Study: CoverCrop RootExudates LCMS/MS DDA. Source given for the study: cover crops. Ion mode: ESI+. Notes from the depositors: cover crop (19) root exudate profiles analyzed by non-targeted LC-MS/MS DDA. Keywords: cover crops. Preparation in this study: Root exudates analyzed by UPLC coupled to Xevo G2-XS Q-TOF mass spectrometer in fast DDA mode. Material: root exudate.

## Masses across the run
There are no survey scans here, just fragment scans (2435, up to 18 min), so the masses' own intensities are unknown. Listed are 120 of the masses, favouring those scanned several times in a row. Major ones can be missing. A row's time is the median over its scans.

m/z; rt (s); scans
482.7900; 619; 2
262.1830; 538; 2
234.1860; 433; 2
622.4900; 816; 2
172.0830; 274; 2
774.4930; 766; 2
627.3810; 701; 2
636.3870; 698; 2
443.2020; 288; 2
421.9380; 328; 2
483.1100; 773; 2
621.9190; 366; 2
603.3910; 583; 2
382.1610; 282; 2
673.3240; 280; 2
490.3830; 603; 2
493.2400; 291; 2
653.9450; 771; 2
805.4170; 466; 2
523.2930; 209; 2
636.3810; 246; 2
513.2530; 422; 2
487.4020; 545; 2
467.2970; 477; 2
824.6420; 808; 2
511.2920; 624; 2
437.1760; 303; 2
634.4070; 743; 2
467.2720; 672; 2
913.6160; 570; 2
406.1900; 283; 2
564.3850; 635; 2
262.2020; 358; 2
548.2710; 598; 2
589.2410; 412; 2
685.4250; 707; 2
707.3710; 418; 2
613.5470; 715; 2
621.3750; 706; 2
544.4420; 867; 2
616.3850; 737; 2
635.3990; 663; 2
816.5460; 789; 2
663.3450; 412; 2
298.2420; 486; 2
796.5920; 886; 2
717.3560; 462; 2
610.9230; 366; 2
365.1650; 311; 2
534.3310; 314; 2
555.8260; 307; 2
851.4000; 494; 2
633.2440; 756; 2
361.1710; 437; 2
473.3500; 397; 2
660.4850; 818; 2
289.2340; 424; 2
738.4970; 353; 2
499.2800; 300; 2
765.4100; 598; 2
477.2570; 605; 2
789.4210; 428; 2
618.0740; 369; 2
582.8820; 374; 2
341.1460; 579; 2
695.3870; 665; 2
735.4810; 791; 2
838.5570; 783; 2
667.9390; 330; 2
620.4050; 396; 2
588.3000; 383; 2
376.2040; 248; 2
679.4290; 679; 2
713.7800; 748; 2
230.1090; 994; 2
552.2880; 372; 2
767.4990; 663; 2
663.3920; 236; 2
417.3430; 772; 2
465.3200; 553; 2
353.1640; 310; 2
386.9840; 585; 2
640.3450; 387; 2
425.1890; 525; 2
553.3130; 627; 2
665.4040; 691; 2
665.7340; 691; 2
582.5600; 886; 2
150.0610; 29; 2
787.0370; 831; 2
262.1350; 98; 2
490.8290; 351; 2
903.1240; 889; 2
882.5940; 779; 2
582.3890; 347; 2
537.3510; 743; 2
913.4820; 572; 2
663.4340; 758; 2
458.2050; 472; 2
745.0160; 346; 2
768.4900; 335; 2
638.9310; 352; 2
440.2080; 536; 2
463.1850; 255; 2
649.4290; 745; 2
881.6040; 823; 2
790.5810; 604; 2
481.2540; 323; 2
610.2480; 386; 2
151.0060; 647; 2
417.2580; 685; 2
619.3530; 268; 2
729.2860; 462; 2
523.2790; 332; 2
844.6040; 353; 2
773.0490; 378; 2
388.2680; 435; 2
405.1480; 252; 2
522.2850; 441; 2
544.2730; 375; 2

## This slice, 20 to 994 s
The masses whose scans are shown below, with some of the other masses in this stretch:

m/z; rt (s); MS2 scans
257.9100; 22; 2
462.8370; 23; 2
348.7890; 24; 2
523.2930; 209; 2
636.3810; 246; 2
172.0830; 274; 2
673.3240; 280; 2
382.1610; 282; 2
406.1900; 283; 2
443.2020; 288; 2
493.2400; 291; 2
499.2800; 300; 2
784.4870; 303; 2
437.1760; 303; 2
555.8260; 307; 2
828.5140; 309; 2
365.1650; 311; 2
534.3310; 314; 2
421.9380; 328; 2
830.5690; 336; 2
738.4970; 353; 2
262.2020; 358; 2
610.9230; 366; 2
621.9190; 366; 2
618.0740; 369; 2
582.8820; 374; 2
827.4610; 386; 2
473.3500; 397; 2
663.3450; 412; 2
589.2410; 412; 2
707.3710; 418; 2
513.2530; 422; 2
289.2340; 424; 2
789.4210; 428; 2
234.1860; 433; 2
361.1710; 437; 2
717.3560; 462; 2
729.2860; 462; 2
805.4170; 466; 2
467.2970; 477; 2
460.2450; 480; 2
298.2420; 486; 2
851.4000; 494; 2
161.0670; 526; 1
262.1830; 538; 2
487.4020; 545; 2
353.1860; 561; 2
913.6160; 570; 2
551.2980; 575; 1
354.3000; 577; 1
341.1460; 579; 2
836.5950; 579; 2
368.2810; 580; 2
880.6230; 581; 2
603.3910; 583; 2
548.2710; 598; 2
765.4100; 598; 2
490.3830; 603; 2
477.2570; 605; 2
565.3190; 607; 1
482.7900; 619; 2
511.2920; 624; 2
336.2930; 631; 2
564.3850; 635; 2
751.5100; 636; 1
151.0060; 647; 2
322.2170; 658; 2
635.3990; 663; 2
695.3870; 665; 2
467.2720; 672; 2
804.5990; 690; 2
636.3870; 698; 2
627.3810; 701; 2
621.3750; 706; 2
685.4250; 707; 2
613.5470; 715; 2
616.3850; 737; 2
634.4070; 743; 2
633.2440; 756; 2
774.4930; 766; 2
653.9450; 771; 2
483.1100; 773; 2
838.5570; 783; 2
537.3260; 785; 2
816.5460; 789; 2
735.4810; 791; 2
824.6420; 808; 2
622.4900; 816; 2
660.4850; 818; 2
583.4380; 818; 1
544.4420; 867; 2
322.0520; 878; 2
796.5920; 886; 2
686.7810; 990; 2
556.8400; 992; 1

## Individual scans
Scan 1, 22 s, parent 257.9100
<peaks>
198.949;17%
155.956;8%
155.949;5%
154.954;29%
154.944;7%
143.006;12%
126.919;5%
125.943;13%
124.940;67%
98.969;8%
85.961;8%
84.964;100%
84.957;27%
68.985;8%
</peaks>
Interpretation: Likely inorganic or metal-containing ion. Estimated probability 0.65.

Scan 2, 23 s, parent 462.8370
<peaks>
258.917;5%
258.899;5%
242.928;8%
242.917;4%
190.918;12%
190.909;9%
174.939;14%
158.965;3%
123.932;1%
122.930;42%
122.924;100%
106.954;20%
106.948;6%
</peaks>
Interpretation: Likely inorganic or metal-containing ion. Estimated probability 0.80.

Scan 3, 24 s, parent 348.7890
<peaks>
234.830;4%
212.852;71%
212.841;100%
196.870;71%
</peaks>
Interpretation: Likely inorganic or metal-containing ion. Estimated probability 0.65.

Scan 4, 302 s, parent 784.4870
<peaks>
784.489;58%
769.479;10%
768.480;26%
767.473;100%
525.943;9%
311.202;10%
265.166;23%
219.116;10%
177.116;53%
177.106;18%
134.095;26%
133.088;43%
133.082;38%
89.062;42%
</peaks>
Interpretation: Ion formula probably C34H74NO18+. Much of the strong signal is not assigned to this ion.

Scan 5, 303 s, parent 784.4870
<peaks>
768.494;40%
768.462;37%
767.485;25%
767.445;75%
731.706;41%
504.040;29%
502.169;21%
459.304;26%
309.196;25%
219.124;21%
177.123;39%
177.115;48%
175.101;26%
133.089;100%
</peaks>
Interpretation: Ion formula probably C34H74NO18+. This scan alone may not settle the call.

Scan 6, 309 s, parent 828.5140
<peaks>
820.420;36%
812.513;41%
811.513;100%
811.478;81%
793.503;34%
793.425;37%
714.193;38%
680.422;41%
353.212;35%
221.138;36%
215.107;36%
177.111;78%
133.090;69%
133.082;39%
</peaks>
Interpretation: Ion formula probably C36H78NO19+. This scan alone may not settle the call.

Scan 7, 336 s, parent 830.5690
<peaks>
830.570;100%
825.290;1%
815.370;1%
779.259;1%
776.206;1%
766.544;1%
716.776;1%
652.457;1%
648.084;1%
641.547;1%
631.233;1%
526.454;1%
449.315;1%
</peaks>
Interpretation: Ion formula probably C48H81NO8P+.

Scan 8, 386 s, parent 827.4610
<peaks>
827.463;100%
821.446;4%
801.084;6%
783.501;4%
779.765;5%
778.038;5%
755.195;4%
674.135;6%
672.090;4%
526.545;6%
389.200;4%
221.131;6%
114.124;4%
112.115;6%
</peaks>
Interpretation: Ion formula probably C37H72NaO18+. This ion alone may not settle the call.

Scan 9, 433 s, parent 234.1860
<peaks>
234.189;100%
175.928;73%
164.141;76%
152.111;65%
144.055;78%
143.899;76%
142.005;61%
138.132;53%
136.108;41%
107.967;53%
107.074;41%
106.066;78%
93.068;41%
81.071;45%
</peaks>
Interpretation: Ion formula probably C15H24NO+.

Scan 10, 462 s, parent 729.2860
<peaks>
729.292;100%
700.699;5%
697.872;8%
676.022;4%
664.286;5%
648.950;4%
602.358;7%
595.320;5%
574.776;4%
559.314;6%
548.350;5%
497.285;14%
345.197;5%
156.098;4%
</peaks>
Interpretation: Composition C32H50NaO17+; not identified further. This ion alone may not settle the call.

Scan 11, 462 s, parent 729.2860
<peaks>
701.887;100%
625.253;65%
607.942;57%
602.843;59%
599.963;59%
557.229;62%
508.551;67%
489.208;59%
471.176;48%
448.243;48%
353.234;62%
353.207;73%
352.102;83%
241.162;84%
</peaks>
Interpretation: Composition C32H50NaO17+; not identified further. This ion alone may not settle the call.

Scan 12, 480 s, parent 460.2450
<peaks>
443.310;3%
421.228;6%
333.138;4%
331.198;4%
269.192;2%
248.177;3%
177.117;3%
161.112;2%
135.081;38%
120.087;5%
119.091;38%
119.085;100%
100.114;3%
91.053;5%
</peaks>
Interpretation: Ion formula probably C25H30N7O2+. Estimated probability 0.58.
Peak assignments: m/z 135.081 C9H11O+; m/z 119.085 C9H11+; m/z 91.053 C7H7+

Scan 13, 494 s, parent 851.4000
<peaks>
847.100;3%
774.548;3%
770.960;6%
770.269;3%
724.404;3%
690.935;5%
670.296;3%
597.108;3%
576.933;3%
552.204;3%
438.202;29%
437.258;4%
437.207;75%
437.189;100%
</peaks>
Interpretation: Ion formula probably C38H63N2O19+. This ion alone may not settle the call. Estimated probability 0.52.

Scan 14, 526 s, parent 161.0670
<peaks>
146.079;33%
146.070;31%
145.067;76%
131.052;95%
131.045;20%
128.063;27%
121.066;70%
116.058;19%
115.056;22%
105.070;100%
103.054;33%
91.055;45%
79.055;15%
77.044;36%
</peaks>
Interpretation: Ion formula probably C4H9N4O3+. This ion alone may not settle the call. Much of the strong signal is not assigned to this ion.

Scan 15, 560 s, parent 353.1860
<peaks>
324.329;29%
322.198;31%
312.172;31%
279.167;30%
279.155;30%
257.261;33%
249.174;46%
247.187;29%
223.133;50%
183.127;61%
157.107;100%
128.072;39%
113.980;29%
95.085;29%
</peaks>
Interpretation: Ion formula probably C21H25N2O3+. This scan alone may not settle the call. Much of the strong signal is not assigned to this ion.

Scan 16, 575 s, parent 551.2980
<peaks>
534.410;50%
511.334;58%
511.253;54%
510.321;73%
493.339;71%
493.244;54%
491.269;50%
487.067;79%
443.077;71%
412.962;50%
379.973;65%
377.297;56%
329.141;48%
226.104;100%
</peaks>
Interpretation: Ion formula probably C31H44NaO7+. This ion alone may not settle the call.

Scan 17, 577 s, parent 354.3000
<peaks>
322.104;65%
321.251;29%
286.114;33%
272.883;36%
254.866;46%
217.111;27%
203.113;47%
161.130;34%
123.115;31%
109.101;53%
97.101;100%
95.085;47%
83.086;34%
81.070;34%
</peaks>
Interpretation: Ion formula probably C21H40NO3+.

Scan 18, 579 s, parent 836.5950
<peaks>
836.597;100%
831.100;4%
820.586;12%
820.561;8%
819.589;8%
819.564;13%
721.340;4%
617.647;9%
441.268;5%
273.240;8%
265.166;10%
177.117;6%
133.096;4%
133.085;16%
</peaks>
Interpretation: Composition C40H86NO16+; not identified further. This scan alone may not settle the call.

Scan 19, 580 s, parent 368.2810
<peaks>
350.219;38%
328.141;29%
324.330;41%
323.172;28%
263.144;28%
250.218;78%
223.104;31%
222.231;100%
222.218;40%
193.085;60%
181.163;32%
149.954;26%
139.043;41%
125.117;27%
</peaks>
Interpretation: Ion formula probably C21H38NO4+.

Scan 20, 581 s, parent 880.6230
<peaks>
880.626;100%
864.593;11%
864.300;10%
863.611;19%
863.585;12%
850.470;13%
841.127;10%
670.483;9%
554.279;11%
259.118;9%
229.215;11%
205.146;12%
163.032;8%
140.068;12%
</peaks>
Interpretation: Composition C42H90NO17+; not identified further. This scan alone may not settle the call.

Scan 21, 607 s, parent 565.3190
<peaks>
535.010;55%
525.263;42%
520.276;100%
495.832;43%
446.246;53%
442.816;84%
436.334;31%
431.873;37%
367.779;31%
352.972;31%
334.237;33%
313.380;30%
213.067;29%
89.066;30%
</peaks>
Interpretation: Ion formula probably C32H46NaO7+. This ion alone may not settle the call.

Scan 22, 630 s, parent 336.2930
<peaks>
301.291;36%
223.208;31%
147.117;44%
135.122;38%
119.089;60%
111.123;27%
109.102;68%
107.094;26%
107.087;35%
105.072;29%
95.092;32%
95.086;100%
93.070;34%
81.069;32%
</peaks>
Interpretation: Ion formula probably C21H38NO2+.

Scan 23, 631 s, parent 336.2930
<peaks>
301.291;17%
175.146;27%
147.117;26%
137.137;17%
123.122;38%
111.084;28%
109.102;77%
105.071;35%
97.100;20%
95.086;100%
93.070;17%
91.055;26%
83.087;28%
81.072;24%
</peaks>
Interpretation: Ion formula probably C21H38NO2+. This scan alone may not settle the call. Estimated probability 0.84.
Peak assignments: m/z 175.146 C13H19+; m/z 147.117 C11H15+; m/z 109.102 C8H13+; m/z 105.071 C8H9+; m/z 97.100 C7H13+; m/z 95.086 C7H11+; m/z 93.070 C7H9+; m/z 91.055 C7H7+; m/z 83.087 C6H11+

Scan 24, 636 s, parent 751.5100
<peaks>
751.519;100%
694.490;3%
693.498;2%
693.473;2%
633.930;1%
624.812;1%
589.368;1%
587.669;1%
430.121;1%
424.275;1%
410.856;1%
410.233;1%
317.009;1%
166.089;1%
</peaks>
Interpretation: Ion formula probably C37H76NaO13+. This ion alone may not settle the call.

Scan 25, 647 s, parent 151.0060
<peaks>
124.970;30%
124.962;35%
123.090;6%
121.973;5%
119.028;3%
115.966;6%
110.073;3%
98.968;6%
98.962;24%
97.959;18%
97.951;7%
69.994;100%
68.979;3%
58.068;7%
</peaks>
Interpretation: Likely inorganic or metal-containing ion. This scan alone may not settle the call. Estimated probability 0.78.

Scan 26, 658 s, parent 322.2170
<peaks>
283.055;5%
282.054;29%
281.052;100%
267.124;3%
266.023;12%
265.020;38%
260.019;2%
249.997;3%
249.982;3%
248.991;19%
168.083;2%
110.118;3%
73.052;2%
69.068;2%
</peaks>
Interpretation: Likely siloxane background ion. Estimated probability 0.95.

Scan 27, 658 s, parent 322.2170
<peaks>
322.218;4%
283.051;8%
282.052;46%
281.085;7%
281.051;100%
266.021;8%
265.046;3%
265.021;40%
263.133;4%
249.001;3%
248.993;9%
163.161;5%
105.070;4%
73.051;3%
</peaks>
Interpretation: Likely siloxane background ion. Estimated probability 0.95.

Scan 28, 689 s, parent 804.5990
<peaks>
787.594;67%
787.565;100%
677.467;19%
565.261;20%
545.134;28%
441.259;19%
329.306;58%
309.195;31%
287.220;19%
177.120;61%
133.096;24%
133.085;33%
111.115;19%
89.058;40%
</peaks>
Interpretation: Composition C40H86NO14+; not identified further. This scan alone may not settle the call.

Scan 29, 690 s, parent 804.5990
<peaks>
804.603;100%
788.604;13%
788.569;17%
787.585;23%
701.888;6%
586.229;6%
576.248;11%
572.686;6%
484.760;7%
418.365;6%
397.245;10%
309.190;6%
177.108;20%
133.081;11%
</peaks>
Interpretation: Ion formula probably C40H86NO14+. This scan alone may not settle the call.

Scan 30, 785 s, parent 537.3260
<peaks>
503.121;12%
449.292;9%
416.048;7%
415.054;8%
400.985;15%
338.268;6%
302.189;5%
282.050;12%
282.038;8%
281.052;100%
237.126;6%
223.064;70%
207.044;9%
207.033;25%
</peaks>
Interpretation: Likely siloxane background ion. This scan alone may not settle the call. Estimated probability 0.93.

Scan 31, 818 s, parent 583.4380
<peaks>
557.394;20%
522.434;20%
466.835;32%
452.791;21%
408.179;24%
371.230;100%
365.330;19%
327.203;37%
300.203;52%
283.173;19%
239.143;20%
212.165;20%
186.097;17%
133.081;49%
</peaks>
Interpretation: [M+H]+ of C30H62O10; a weak lead is Polidocanol, CCCCCCCCCCCCOCCOCCOCCOCCOCCOCCOCCOCCOCCO or something close to it.

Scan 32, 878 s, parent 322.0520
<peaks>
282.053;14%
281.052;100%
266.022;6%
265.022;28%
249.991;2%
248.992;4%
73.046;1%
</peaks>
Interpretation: Likely siloxane background ion. Estimated probability 0.95.

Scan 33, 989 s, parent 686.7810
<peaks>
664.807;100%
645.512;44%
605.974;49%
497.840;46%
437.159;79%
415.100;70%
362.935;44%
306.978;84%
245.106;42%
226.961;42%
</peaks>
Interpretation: Likely inorganic or metal-containing ion. Estimated probability 0.65.

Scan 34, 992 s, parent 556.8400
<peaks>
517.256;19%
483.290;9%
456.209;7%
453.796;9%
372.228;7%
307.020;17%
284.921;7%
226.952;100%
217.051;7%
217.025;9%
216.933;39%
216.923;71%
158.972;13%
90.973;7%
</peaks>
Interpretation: Likely inorganic or metal-containing ion. Estimated probability 0.65.

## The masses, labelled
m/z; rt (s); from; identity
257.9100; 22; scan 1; probably an inorganic or metal-containing ion
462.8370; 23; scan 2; probably an inorganic or metal-containing ion
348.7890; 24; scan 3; probably an inorganic or metal-containing ion
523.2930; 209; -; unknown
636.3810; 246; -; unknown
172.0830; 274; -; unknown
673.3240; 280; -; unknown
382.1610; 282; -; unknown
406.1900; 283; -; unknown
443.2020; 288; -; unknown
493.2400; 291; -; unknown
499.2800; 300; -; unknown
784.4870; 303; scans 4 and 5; tentatively C34H74NO18+ (the spectrum may be mixed)
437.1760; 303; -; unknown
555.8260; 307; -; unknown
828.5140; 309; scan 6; tentatively C36H78NO19+
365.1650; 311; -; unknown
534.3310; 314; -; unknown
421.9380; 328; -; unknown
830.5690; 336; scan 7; tentatively C48H81NO8P+
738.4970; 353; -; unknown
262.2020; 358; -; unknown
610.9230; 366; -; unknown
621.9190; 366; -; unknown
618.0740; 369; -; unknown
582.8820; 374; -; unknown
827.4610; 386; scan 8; tentatively C37H72NaO18+
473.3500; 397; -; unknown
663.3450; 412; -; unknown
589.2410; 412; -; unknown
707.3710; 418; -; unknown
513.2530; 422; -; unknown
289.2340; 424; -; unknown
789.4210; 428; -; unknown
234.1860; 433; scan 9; tentatively C15H24NO+
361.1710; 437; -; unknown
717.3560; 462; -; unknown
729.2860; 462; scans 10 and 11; probably C32H50NaO17+
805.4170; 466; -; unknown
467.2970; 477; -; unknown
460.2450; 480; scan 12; tentatively C25H30N7O2+
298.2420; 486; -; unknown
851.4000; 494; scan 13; tentatively C38H63N2O19+
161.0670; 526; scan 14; tentatively C4H9N4O3+ (the spectrum may be mixed)
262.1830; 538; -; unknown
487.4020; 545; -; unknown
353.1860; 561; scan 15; tentatively C21H25N2O3+ (the spectrum may be mixed)
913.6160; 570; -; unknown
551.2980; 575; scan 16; tentatively C31H44NaO7+
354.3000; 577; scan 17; tentatively C21H40NO3+
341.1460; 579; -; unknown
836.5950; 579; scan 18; probably C40H86NO16+
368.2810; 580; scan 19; tentatively C21H38NO4+
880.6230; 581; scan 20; probably C42H90NO17+
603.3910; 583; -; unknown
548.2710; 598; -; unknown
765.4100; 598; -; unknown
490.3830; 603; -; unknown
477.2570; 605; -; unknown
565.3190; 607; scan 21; tentatively C32H46NaO7+
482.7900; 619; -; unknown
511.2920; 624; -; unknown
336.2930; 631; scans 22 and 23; tentatively C21H38NO2+
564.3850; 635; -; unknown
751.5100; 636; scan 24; tentatively C37H76NaO13+
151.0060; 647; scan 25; probably an inorganic or metal-containing ion
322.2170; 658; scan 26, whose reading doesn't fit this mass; unknown
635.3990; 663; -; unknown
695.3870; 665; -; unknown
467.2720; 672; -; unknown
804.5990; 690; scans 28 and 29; probably C40H86NO14+
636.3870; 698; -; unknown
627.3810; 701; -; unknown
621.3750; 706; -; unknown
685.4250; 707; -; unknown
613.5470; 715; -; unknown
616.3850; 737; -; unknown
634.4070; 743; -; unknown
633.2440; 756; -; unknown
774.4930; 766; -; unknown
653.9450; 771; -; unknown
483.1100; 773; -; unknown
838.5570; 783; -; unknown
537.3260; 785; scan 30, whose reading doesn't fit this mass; unknown
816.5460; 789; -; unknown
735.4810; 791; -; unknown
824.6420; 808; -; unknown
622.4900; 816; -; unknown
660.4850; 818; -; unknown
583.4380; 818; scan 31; tentatively Polidocanol or an isomer, C30H62O10 [M+H]+, usually a lab contaminant
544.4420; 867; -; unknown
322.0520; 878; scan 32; probably a siloxane background ion
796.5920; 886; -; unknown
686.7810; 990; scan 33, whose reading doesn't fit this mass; unknown
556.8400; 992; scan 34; probably an inorganic or metal-containing ion